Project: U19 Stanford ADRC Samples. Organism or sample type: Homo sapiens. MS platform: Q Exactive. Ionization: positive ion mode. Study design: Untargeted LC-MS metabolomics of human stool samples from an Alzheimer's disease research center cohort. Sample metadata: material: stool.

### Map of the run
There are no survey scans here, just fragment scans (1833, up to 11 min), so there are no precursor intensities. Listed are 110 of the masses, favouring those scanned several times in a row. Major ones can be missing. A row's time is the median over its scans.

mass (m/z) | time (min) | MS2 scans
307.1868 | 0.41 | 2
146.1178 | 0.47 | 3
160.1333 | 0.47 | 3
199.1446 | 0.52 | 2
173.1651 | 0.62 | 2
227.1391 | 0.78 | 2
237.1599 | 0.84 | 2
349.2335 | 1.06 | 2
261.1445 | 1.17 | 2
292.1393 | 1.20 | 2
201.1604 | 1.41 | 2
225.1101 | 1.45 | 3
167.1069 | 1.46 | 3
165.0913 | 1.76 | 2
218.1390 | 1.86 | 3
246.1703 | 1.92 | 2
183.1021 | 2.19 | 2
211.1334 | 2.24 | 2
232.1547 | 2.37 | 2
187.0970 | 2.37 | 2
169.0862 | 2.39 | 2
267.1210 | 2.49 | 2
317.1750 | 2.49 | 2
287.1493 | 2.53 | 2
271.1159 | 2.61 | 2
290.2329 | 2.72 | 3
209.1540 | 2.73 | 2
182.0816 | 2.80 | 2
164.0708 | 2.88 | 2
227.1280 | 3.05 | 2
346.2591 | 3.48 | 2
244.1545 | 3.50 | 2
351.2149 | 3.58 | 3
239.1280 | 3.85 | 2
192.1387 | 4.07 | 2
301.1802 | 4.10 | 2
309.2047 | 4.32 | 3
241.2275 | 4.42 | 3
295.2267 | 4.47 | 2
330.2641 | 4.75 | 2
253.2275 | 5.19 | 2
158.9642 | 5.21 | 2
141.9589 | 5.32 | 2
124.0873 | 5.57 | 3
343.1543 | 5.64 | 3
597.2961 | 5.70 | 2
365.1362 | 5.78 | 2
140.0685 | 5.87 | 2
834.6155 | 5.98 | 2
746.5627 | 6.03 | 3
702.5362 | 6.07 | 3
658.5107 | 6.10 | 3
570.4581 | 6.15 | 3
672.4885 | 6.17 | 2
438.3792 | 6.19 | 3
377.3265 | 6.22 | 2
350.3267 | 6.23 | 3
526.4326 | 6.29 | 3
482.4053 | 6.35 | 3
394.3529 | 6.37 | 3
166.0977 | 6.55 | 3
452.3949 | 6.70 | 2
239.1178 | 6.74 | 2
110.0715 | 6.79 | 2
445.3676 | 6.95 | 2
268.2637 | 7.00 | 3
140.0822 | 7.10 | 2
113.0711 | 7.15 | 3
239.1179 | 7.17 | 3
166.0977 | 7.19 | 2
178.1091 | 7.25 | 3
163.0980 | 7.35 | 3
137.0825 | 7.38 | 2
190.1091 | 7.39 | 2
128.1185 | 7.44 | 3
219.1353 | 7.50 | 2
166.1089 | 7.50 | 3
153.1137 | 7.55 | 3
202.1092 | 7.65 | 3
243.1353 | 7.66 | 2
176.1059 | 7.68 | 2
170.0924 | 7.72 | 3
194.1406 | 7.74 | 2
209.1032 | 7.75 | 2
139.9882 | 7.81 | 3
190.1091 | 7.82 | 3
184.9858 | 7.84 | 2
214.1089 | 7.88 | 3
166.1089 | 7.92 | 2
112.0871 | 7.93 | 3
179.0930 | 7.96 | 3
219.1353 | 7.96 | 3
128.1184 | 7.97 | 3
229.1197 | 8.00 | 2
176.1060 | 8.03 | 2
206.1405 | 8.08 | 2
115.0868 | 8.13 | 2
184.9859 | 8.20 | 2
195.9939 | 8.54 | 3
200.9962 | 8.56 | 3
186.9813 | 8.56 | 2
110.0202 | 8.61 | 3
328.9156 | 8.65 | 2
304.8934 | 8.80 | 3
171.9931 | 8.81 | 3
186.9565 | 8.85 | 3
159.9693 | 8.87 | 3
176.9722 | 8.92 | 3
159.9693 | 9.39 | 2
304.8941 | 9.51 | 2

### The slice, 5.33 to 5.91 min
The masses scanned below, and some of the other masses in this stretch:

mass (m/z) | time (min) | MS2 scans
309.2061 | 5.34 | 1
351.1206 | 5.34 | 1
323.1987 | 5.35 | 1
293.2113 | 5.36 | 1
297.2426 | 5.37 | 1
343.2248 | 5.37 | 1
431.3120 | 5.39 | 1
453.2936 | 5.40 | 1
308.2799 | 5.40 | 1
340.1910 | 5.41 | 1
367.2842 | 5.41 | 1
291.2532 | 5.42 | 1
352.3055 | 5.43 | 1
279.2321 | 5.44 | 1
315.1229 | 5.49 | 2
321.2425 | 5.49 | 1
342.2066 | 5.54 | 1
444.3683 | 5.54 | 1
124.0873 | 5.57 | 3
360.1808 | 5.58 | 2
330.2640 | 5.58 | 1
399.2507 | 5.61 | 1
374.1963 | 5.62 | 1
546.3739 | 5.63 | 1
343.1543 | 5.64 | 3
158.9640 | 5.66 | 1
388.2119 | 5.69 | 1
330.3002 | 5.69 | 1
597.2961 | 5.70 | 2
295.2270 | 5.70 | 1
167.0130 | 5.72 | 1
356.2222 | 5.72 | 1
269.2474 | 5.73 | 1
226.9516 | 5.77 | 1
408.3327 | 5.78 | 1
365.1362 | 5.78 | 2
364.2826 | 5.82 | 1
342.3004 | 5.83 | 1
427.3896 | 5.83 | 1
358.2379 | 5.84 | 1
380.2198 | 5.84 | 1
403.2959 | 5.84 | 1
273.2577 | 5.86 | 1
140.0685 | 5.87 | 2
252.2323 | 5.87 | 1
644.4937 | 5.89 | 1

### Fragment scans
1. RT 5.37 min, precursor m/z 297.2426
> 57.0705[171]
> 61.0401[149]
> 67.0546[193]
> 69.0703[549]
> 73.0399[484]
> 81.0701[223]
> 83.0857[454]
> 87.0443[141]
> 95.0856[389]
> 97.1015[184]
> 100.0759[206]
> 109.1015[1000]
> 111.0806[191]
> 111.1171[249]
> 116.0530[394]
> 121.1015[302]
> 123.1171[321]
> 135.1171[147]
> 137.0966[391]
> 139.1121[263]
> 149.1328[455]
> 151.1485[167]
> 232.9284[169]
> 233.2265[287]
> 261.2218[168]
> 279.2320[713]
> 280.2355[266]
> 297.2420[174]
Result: The ion is C18H33O3+. (p = 1.00).
Fragment ions: 57.0705 C4H9+; 67.0546 C5H7+; 69.0703 C5H9+; 81.0701 C6H9+; 83.0857 C6H11+; 87.0443 C4H7O2+; 95.0856 C7H11+; 97.1015 C7H13+; 109.1015 C8H13+; 111.0806 C7H11O+; 111.1171 C8H15+; 121.1015 C9H13+; 123.1171 C9H15+; 135.1171 C10H15+; 137.0966 C9H13O+; 139.1121 C9H15O+; 149.1328 C11H17+; 151.1485 C11H19+; 233.2265 C17H29+ loss of CH2O2 + H2O; 261.2218 C18H29O+ loss of 2 H2O; 279.2320 C18H31O2+ loss of H2O; 297.2420 precursor

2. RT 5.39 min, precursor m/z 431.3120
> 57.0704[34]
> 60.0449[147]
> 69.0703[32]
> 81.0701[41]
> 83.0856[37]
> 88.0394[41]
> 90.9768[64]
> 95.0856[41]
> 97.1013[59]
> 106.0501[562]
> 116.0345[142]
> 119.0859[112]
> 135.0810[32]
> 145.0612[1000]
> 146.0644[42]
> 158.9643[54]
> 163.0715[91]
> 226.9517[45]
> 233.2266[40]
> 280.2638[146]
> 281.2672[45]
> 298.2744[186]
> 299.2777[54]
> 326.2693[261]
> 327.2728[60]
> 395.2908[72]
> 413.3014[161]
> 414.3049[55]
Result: C22H43N2O6+; most likely C22H42N2O6 as [M+H]+. No structure assigned. (p = 0.99). Likely class: Carboxylic acids and derivatives.
Fragment ions: 60.0449 C2H6NO+; 81.0701 C6H9+; 88.0394 C3H6NO2+; 95.0856 C7H11+; 97.1013 C7H13+; 106.0501 C3H8NO3+; 116.0345 C4H6NO3+; 119.0859 C9H11+; 145.0612 C5H9N2O3+; 163.0715 C5H11N2O4+; 280.2638 C18H34NO+; 298.2744 C18H36NO2+; 326.2693 C19H36NO3+; 395.2908 C22H39N2O4+ loss of 2 H2O; 413.3014 C22H41N2O5+ loss of H2O

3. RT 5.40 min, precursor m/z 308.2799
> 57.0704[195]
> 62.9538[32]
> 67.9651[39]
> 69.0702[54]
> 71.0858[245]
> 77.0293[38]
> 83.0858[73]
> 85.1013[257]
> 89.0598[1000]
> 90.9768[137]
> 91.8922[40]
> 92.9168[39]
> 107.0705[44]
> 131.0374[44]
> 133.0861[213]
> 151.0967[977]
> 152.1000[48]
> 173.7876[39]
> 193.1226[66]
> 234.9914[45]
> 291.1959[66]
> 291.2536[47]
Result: C16H38NO4+; most likely C16H34O4 as [M+NH4]+. No structure assigned. (p = 0.97). Likely class: Organooxygen compounds.
Fragment ions: 57.0704 C4H9+; 69.0702 C5H9+; 71.0858 C5H11+; 83.0858 C6H11+; 85.1013 C6H13+; 107.0705 C4H11O3+; 151.0967 C6H15O4+; 291.2536 C16H35O4+ loss of NH3
Structure candidates for C16H34O4 [M+NH4]+, most likely first: 2-[2-(2-decoxyethoxy)ethoxy]ethanol, CCCCCCCCCCOCCOCCOCCO: 0.49; 2-[2-[2-(8-methylnonoxy)ethoxy]ethoxy]ethanol, CC(C)CCCCCCCOCCOCCOCCO: 0.14; 2-[2-[2-(3-methylnonoxy)ethoxy]ethoxy]ethanol, CCCCCCC(C)CCOCCOCCOCCO: 0.06; 2-[2-[2-(7-methylnonoxy)ethoxy]ethoxy]ethanol, CCC(C)CCCCCCOCCOCCOCCO: 0.04; not listed: 0.27

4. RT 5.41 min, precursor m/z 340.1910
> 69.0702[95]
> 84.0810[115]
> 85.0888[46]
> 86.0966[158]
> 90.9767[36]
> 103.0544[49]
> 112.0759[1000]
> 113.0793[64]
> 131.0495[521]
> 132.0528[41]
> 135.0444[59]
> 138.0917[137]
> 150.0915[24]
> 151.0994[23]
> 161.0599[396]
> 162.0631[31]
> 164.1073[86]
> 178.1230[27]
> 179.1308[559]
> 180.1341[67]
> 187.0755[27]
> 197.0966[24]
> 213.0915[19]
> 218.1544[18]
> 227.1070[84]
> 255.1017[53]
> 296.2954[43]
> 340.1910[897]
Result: The ion is C21H26NO3+. (p = 0.99). Likely class: Benzodioxoles.
Fragment ions: 69.0702 C5H9+; 84.0810 C5H10N+; 86.0966 C5H12N+; 103.0544 C8H7+; 112.0759 C6H10NO+; 131.0495 C9H7O+; 135.0444 C8H7O2+; 138.0917 C8H12NO+; 161.0599 C10H9O2+; 164.1073 C10H14NO+; 179.1308 C11H17NO+•; 227.1070 C15H15O2+; 255.1017 C16H15O3+ loss of C5H11N; 340.1910 precursor

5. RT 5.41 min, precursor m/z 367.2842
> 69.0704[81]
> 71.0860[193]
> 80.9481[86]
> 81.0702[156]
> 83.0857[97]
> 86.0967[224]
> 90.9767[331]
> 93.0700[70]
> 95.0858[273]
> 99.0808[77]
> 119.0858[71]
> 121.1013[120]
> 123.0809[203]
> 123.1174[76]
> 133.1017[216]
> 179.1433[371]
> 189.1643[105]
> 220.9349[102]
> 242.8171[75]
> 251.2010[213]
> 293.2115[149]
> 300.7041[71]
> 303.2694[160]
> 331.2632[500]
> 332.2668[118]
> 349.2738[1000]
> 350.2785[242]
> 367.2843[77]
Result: Formula only (level 4): ion C22H39O4+; adduct uncertain.
Fragment ions: 69.0704 C5H9+; 71.0860 C5H11+; 81.0702 C6H9+; 83.0857 C6H11+; 93.0700 C7H9+; 95.0858 C7H11+; 99.0808 C6H11O+; 119.0858 C9H11+; 121.1013 C9H13+; 123.0809 C8H11O+; 123.1174 C9H15+; 133.1017 C10H13+; 179.1433 C12H19O+; 189.1643 C14H21+; 251.2010 C16H27O2+; 293.2115 C18H29O3+ loss of C4H10O; 303.2694 C21H35O+ loss of CH2O2 + H2O; 331.2632 C22H35O2+ loss of 2 H2O; 349.2738 C22H37O3+ loss of H2O; 367.2843 precursor

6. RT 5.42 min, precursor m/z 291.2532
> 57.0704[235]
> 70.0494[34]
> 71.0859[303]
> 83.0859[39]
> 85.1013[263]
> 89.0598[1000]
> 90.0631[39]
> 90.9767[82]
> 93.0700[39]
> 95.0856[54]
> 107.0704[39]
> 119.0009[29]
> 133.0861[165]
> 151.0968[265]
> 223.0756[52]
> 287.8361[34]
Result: Elutes with scan 3, and together they fit one molecule, C16H34O4, as [M+NH4]+ there and [M+H]+ here. Tentatively 2-[2-(2-decoxyethoxy)ethoxy]ethanol, CCCCCCCCCCOCCOCCOCCO or a related isomer (C16H34O4, [M+H]+). (p = 0.53). Likely class: Organooxygen compounds.
Fragment ions: 57.0704 C4H9+; 71.0859 C5H11+; 85.1013 C6H13+; 95.0856 C7H11+; 151.0968 C6H15O4+

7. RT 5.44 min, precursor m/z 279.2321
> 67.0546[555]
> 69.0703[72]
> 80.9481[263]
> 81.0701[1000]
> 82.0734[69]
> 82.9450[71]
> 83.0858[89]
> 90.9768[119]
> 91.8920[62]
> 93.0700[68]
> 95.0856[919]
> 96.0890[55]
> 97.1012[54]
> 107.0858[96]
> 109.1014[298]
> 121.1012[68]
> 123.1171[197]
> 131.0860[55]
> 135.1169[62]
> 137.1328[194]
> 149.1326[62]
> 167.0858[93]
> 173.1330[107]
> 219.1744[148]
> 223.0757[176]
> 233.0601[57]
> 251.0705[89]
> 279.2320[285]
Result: The ion is C18H31O2+. (p = 1.00). Likely class: Fatty Acyls.
Fragment ions: 67.0546 C5H7+; 69.0703 C5H9+; 81.0701 C6H9+; 83.0858 C6H11+; 93.0700 C7H9+; 95.0856 C7H11+; 97.1012 C7H13+; 107.0858 C8H11+; 109.1014 C8H13+; 121.1012 C9H13+; 123.1171 C9H15+; 131.0860 C10H11+; 135.1169 C10H15+; 137.1328 C10H17+; 149.1326 C11H17+; 219.1744 C15H23O+ loss of C3H8O; 279.2320 precursor

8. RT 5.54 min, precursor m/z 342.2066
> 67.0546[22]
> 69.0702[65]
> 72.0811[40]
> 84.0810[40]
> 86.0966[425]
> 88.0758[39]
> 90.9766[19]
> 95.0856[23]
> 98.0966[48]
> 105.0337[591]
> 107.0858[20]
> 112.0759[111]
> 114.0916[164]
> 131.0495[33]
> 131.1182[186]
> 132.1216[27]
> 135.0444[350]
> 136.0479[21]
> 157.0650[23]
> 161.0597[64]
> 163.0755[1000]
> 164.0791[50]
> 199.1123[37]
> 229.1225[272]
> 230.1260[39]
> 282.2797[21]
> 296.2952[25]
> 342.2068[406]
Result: The ion is C21H28NO3+. (p = 1.00). Likely class: Benzodioxoles.
Fragment ions: 69.0702 C5H9+; 72.0811 C4H10N+; 86.0966 C5H12N+; 98.0966 C6H12N+; 105.0337 C7H5O+; 112.0759 C6H10NO+; 114.0916 C6H12NO+; 135.0444 C8H7O2+; 161.0597 C10H9O2+; 163.0755 C10H11O2+; 229.1225 C15H17O2+; 342.2068 precursor

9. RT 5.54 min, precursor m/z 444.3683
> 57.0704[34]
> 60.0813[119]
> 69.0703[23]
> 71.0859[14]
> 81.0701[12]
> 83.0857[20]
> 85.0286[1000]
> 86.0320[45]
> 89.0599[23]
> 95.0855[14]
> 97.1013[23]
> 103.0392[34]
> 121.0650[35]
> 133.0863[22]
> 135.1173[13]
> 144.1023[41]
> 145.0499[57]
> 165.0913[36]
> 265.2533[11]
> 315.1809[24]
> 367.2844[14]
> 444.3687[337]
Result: [M+H]+ of CAR 18:0;O, C25H49NO5 (rule-based lipid annotation).
Fragment ions: 60.0813 C3H10N+; 85.0286 C4H5O2+; 144.1023 C7H14NO2+; 145.0499 C6H9O4+; 444.3687 precursor

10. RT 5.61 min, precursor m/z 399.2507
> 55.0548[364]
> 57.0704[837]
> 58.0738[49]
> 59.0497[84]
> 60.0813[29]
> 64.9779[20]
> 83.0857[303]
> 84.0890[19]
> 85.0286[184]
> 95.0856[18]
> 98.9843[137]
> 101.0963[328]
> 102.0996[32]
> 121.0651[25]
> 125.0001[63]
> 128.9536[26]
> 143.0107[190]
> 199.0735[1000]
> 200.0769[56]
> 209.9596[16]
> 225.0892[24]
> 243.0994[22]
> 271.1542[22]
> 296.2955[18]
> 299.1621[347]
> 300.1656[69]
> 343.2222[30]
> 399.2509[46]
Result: Tri(butoxyethyl)phosphate, CCCCOCCOP(=O)(OCCOCCCC)OCCOCCCC; C18H39O7P, [M+H]+. No standard was run. (p = 0.96). Likely class: Organic phosphoric acids and derivatives.
Fragment ions: 55.0548 C4H7+; 57.0704 C4H9+; 59.0497 C3H7O+; 83.0857 C6H11+; 85.0286 C4H5O2+; 98.9843 H4O4P+; 101.0963 C6H13O+; 125.0001 C2H6O4P+; 143.0107 C2H8O5P+; 199.0735 C6H16O5P+; 299.1621 C12H28O6P+; 399.2509 precursor
Structure candidates for C18H39O7P [M+H]+, most likely first: Tri(butoxyethyl)phosphate, CCCCOCCOP(=O)(OCCOCCCC)OCCOCCCC: 0.96; not listed: 0.04

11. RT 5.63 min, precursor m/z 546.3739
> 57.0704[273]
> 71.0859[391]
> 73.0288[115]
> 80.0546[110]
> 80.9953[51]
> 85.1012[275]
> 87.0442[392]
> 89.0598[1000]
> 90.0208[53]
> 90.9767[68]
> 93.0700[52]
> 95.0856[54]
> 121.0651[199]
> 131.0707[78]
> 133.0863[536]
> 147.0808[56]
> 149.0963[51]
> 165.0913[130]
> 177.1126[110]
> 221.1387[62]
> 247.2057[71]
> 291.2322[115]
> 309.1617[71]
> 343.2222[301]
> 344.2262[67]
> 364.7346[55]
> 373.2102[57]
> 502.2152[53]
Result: Small ions: 133.0863 C6H13O3+, 131.0707 C6H11O3+, 121.0651 C8H9O+, 95.0856 C7H11+, 93.0700 C7H9+, 89.0598 C4H9O2+, 87.0442 C4H7O2+, 85.1012 C6H13+, 73.0288 C3H5O2+, 71.0859 C5H11+, 57.0704 C4H9+. No formula scored well. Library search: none.

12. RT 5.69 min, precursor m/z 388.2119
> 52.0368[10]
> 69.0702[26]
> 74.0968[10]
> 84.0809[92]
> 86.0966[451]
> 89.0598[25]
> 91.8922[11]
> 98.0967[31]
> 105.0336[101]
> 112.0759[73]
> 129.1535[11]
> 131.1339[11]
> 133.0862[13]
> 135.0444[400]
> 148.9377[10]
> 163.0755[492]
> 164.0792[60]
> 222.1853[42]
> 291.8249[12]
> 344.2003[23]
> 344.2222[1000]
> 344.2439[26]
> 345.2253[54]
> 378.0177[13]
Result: C22H30NO5+; most likely C22H29NO5 as [M+H]+. No structure assigned. (p = 0.90). Likely class: Benzodioxoles.
Fragment ions: 84.0809 C5H10N+; 86.0966 C5H12N+; 105.0336 C7H5O+; 112.0759 C6H10NO+; 135.0444 C8H7O2+; 163.0755 C10H11O2+; 222.1853 C14H24NO+; 344.2222 C21H30NO3+ loss of CO2

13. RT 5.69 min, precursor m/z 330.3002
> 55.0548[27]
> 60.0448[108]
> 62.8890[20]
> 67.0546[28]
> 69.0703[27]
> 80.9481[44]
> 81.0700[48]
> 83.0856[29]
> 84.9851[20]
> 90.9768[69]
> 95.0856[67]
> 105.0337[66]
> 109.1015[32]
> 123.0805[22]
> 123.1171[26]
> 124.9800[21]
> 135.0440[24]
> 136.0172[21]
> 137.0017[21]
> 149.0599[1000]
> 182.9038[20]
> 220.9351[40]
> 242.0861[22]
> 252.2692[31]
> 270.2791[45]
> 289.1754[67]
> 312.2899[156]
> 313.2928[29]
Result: The ion is C19H40NO3+.

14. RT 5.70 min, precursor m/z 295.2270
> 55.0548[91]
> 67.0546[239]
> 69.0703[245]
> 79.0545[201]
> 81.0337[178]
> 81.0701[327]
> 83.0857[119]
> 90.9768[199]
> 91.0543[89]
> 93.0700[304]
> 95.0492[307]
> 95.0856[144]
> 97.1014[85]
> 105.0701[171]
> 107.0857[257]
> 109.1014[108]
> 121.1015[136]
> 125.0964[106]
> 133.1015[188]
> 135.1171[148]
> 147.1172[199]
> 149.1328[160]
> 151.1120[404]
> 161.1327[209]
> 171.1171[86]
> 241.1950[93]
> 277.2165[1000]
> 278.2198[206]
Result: The ion is C18H31O3+. (p = 1.00). Likely class: Fatty Acyls. May be an in-source fragment.
Fragment ions: 55.0548 C4H7+; 67.0546 C5H7+; 69.0703 C5H9+; 79.0545 C6H7+; 81.0337 C5H5O+; 81.0701 C6H9+; 83.0857 C6H11+; 91.0543 C7H7+; 93.0700 C7H9+; 95.0492 C6H7O+; 95.0856 C7H11+; 97.1014 C7H13+; 105.0701 C8H9+; 107.0857 C8H11+; 109.1014 C8H13+; 121.1015 C9H13+; 125.0964 C8H13O+; 133.1015 C10H13+; 135.1171 C10H15+; 147.1172 C11H15+; 149.1328 C11H17+; 151.1120 C10H15O+; 161.1327 C12H17+; 241.1950 C18H25+ loss of 3 H2O; 277.2165 C18H29O2+ loss of H2O

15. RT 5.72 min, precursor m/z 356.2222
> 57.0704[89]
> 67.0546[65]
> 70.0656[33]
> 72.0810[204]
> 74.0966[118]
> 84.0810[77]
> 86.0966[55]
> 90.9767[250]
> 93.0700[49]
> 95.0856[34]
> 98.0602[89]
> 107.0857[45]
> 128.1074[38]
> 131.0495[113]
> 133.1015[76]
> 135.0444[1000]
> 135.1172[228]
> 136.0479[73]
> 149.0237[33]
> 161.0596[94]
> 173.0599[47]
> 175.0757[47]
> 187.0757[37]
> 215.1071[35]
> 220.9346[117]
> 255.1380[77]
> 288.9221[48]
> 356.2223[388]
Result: The ion is C22H30NO3+. (p = 1.00). Likely class: Benzodioxoles.
Fragment ions: 57.0704 C4H9+; 67.0546 C5H7+; 72.0810 C4H10N+; 74.0966 C4H12N+; 84.0810 C5H10N+; 86.0966 C5H12N+; 93.0700 C7H9+; 98.0602 C5H8NO+; 107.0857 C8H11+; 131.0495 C9H7O+; 133.1015 C10H13+; 135.0444 C8H7O2+; 135.1172 C10H15+; 161.0596 C10H9O2+; 173.0599 C11H9O2+; 175.0757 C11H11O2+; 255.1380 C17H19O2+; 356.2223 precursor

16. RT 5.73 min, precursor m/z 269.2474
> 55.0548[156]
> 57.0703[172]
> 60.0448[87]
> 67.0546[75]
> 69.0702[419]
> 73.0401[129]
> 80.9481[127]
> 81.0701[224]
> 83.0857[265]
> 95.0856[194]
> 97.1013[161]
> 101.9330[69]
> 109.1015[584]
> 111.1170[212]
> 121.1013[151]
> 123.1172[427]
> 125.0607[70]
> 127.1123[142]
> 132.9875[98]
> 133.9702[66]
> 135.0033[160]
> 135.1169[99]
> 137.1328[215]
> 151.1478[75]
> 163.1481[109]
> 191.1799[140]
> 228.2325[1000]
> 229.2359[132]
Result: The ion is C17H33O2+. (p = 1.00).
Fragment ions: 55.0548 C4H7+; 57.0703 C4H9+; 67.0546 C5H7+; 69.0702 C5H9+; 81.0701 C6H9+; 83.0857 C6H11+; 95.0856 C7H11+; 97.1013 C7H13+; 109.1015 C8H13+; 111.1170 C8H15+; 121.1013 C9H13+; 123.1172 C9H15+; 127.1123 C8H15O+; 135.1169 C10H15+; 137.1328 C10H17+; 151.1478 C11H19+; 191.1799 C14H23+

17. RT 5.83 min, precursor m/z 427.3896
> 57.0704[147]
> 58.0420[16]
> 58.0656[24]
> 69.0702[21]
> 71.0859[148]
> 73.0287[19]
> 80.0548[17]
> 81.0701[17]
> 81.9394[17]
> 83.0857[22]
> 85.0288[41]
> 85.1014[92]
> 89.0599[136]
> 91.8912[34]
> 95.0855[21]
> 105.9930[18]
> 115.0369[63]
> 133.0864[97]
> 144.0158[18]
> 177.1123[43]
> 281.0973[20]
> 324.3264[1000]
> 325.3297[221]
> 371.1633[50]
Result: The ion is C25H51N2O3+. (p = 1.00). Likely class: Carboxylic acids and derivatives.
Fragment ions: 57.0704 C4H9+; 71.0859 C5H11+; 85.0288 C4H5O2+; 85.1014 C6H13+; 324.3264 C21H42NO+
Structure candidates for C25H50N2O3 [M+H]+, most likely first: carboxymethyl-dimethyl-[3-(octadecanoylamino)propyl]azanium, CCCCCCCCCCCCCCCCCC(=O)NCCC[N+](C)(C)CC(=O)[O-]: 0.43; not listed: 0.57

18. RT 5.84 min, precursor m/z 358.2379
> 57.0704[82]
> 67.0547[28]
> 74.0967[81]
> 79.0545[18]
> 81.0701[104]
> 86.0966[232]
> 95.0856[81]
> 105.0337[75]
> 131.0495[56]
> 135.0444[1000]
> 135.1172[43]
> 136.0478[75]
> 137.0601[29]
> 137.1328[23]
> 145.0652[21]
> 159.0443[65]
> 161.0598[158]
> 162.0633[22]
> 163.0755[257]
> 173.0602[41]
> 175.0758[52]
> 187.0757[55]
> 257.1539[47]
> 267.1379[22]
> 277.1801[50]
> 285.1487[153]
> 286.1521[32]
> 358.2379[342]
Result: Level 3: related to the [M+H]+ ion of guineensine, CC(C)CNC(=O)C=CC=CCCCCCCC=Cc1ccc2c(c1)OCO2, with -C2H2 (-26.0157 Da). Formula C22H31NO3, [M+H]+. Likely change: C2H2 fewer. The scaffold is a hypothesis.
Fragment ions: 57.0704 C4H9+; 67.0547 C5H7+; 74.0967 C4H12N+; 81.0701 C6H9+; 86.0966 C5H12N+; 95.0856 C7H11+; 105.0337 C7H5O+; 131.0495 C9H7O+; 135.0444 C8H7O2+; 137.0601 C8H9O2+; 159.0443 C10H7O2+; 161.0598 C10H9O2+; 163.0755 C10H11O2+; 173.0602 C11H9O2+; 175.0758 C11H11O2+; 187.0757 C12H11O2+; 257.1539 C17H21O2+; 285.1487 C18H21O3+ loss of C4H11N; 358.2379 precursor

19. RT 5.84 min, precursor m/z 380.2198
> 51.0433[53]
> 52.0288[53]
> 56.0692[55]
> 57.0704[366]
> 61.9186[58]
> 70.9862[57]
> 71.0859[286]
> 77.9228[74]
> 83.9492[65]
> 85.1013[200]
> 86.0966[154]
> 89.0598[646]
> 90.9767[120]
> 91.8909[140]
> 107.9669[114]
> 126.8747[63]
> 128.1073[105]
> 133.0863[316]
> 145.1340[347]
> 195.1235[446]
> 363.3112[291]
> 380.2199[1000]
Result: Comes out with scan 18, and the two masses fit one molecule, C22H31NO3, as [M+H]+ there and [M+Na]+ here. The ion is then C22H31NNaO3+.
Fragment ions: 57.0704 C4H9+; 71.0859 C5H11+; 85.1013 C6H13+; 86.0966 C5H12N+; 128.1073 C7H14NO+; 380.2199 precursor

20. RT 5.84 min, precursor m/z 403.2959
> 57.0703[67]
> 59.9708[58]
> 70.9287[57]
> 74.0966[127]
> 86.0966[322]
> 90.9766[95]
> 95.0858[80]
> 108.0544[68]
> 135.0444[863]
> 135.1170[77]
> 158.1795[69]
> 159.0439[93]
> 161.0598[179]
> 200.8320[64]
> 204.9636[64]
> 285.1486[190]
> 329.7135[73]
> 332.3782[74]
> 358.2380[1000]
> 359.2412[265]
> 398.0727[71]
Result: Best ion formula, uncertain: C24H39N2O3+. (p = 0.71). Likely class: Benzodioxoles.
Fragment ions: 57.0703 C4H9+; 74.0966 C4H12N+; 86.0966 C5H12N+; 95.0858 C7H11+; 135.0444 C8H7O2+; 135.1170 C10H15+; 159.0439 C10H7O2+; 161.0598 C10H9O2+; 358.2380 C22H32NO3+ loss of C2H7N
Structure candidates for C24H35NO3 [M+NH4]+, most likely first: CC(C)CNC(=O)C=CCCCCCCCCC=Cc1ccc2c(c1)OCO2: 0.17; not listed: 0.83

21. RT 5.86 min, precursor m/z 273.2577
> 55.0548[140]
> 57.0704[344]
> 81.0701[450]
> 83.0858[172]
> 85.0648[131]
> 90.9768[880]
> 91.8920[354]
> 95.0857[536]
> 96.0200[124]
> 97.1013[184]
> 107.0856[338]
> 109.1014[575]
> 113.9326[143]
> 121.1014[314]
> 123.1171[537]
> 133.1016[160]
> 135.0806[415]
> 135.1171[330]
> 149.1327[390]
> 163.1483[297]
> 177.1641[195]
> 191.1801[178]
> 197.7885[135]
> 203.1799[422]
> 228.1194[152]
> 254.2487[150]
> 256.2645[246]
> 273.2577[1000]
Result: The ion is C20H33+. (p = 1.00).
Fragment ions: 55.0548 C4H7+; 57.0704 C4H9+; 81.0701 C6H9+; 83.0858 C6H11+; 95.0857 C7H11+; 97.1013 C7H13+; 107.0856 C8H11+; 109.1014 C8H13+; 121.1014 C9H13+; 123.1171 C9H15+; 133.1016 C10H13+; 135.1171 C10H15+; 149.1327 C11H17+; 163.1483 C12H19+; 177.1641 C13H21+ loss of C7H12; 191.1801 C14H23+ loss of C6H10; 203.1799 C15H23+ loss of C5H10; 273.2577 precursor

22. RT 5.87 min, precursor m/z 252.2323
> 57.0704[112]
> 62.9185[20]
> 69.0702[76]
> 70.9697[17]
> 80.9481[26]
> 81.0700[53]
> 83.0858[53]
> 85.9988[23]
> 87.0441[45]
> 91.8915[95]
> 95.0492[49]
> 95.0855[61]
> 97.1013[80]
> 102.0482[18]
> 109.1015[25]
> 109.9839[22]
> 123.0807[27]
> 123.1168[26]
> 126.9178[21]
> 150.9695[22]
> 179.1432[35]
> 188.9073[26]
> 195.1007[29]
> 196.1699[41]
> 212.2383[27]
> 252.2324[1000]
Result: C16H30NO+; most likely C16H29NO as [M+H]+. No structure assigned. (p = 0.88).
Fragment ions: 57.0704 C4H9+; 69.0702 C5H9+; 81.0700 C6H9+; 83.0858 C6H11+; 95.0492 C6H7O+; 95.0855 C7H11+; 97.1013 C7H13+; 109.1015 C8H13+; 123.0807 C8H11O+; 123.1168 C9H15+; 179.1432 C12H19O+ loss of C4H11N; 196.1699 C12H22NO+ loss of C4H8; 252.2324 precursor

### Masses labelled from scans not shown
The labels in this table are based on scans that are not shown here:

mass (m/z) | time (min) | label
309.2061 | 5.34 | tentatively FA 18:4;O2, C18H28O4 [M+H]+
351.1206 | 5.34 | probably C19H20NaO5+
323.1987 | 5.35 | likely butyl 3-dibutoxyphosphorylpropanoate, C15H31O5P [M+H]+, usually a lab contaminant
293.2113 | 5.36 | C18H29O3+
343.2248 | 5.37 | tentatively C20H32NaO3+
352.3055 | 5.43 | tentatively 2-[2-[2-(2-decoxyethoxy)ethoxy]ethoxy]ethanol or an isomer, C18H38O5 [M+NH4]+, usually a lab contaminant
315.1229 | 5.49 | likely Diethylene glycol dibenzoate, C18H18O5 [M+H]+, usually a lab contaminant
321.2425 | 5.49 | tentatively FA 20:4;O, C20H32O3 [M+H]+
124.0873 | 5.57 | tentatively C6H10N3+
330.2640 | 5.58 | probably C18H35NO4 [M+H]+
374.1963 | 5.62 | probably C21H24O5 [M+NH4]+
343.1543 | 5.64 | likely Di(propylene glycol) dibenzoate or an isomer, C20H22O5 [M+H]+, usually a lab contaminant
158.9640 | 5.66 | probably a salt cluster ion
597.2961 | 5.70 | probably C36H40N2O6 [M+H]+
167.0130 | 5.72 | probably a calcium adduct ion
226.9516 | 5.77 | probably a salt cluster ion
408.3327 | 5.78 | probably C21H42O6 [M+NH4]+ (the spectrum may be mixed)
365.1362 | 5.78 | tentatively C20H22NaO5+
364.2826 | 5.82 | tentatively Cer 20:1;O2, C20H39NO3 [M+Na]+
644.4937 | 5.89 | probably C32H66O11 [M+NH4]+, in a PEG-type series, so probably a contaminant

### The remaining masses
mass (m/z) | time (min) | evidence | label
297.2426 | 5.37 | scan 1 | C18H33O3+
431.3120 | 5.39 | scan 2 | probably C22H42N2O6 [M+H]+
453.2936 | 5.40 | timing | probably [M+Na]+ of the molecule that gives 431.3120 (C22H42N2O6)
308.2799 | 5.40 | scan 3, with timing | probably [M+NH4]+ of the molecule that gives 291.2532 (tentatively 2-[2-(2-decoxyethoxy)ethoxy]ethanol or an isomer), usually a lab contaminant
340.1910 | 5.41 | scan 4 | C21H26NO3+
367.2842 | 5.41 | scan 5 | C22H39O4+
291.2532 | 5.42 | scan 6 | tentatively 2-[2-(2-decoxyethoxy)ethoxy]ethanol or an isomer, C16H34O4 [M+H]+, usually a lab contaminant
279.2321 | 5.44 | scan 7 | C18H31O2+
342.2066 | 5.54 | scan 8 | C21H28NO3+
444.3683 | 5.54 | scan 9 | CAR 18:0;O, C25H49NO5 [M+H]+
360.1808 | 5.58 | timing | probably [M+NH4]+ of the molecule that gives 343.1543 (likely Di(propylene glycol) dibenzoate or an isomer), usually a lab contaminant
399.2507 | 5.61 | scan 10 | Tri(butoxyethyl)phosphate, C18H39O7P [M+H]+, usually a lab contaminant
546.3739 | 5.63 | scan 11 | unassigned
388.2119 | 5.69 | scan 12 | probably C22H29NO5 [M+H]+
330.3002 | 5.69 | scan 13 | probably C19H40NO3+
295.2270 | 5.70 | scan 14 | C18H31O3+
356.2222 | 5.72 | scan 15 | C22H30NO3+
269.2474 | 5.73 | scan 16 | C17H33O2+
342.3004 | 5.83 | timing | probably [M+H]+ of the molecule that gives 364.2826 (tentatively Cer 20:1;O2)
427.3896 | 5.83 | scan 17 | C25H51N2O3+
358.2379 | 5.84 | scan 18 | probably C22H31NO3 [M+H]+
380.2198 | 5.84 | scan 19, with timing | probably [M+Na]+ of the molecule that gives 358.2379 (C22H31NO3)
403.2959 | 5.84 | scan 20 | tentatively C24H39N2O3+
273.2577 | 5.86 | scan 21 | C20H33+
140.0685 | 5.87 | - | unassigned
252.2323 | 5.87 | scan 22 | probably C16H29NO [M+H]+

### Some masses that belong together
- At 5.39 min, 2 masses probably come from one molecule, C22H42N2O6: 431.3120 [M+H]+ and 453.2936 [M+Na]+.
- At 5.42 min, 2 masses probably come from one molecule, tentatively 2-[2-(2-decoxyethoxy)ethoxy]ethanol or an isomer (C16H34O4), usually a lab contaminant: 291.2532 [M+H]+ and 308.2799 [M+NH4]+.
- At 5.64 min, 2 masses probably come from one molecule, likely Di(propylene glycol) dibenzoate or an isomer (C20H22O5), usually a lab contaminant: 343.1543 [M+H]+ and 360.1808 [M+NH4]+.
- At 5.82 min, 2 masses probably come from one molecule, tentatively Cer 20:1;O2 (C20H39NO3): 364.2826 [M+Na]+ and 342.3004 [M+H]+.
- At 5.84 min, 2 masses probably come from one molecule, C22H31NO3: 358.2379 [M+H]+ and 380.2198 [M+Na]+.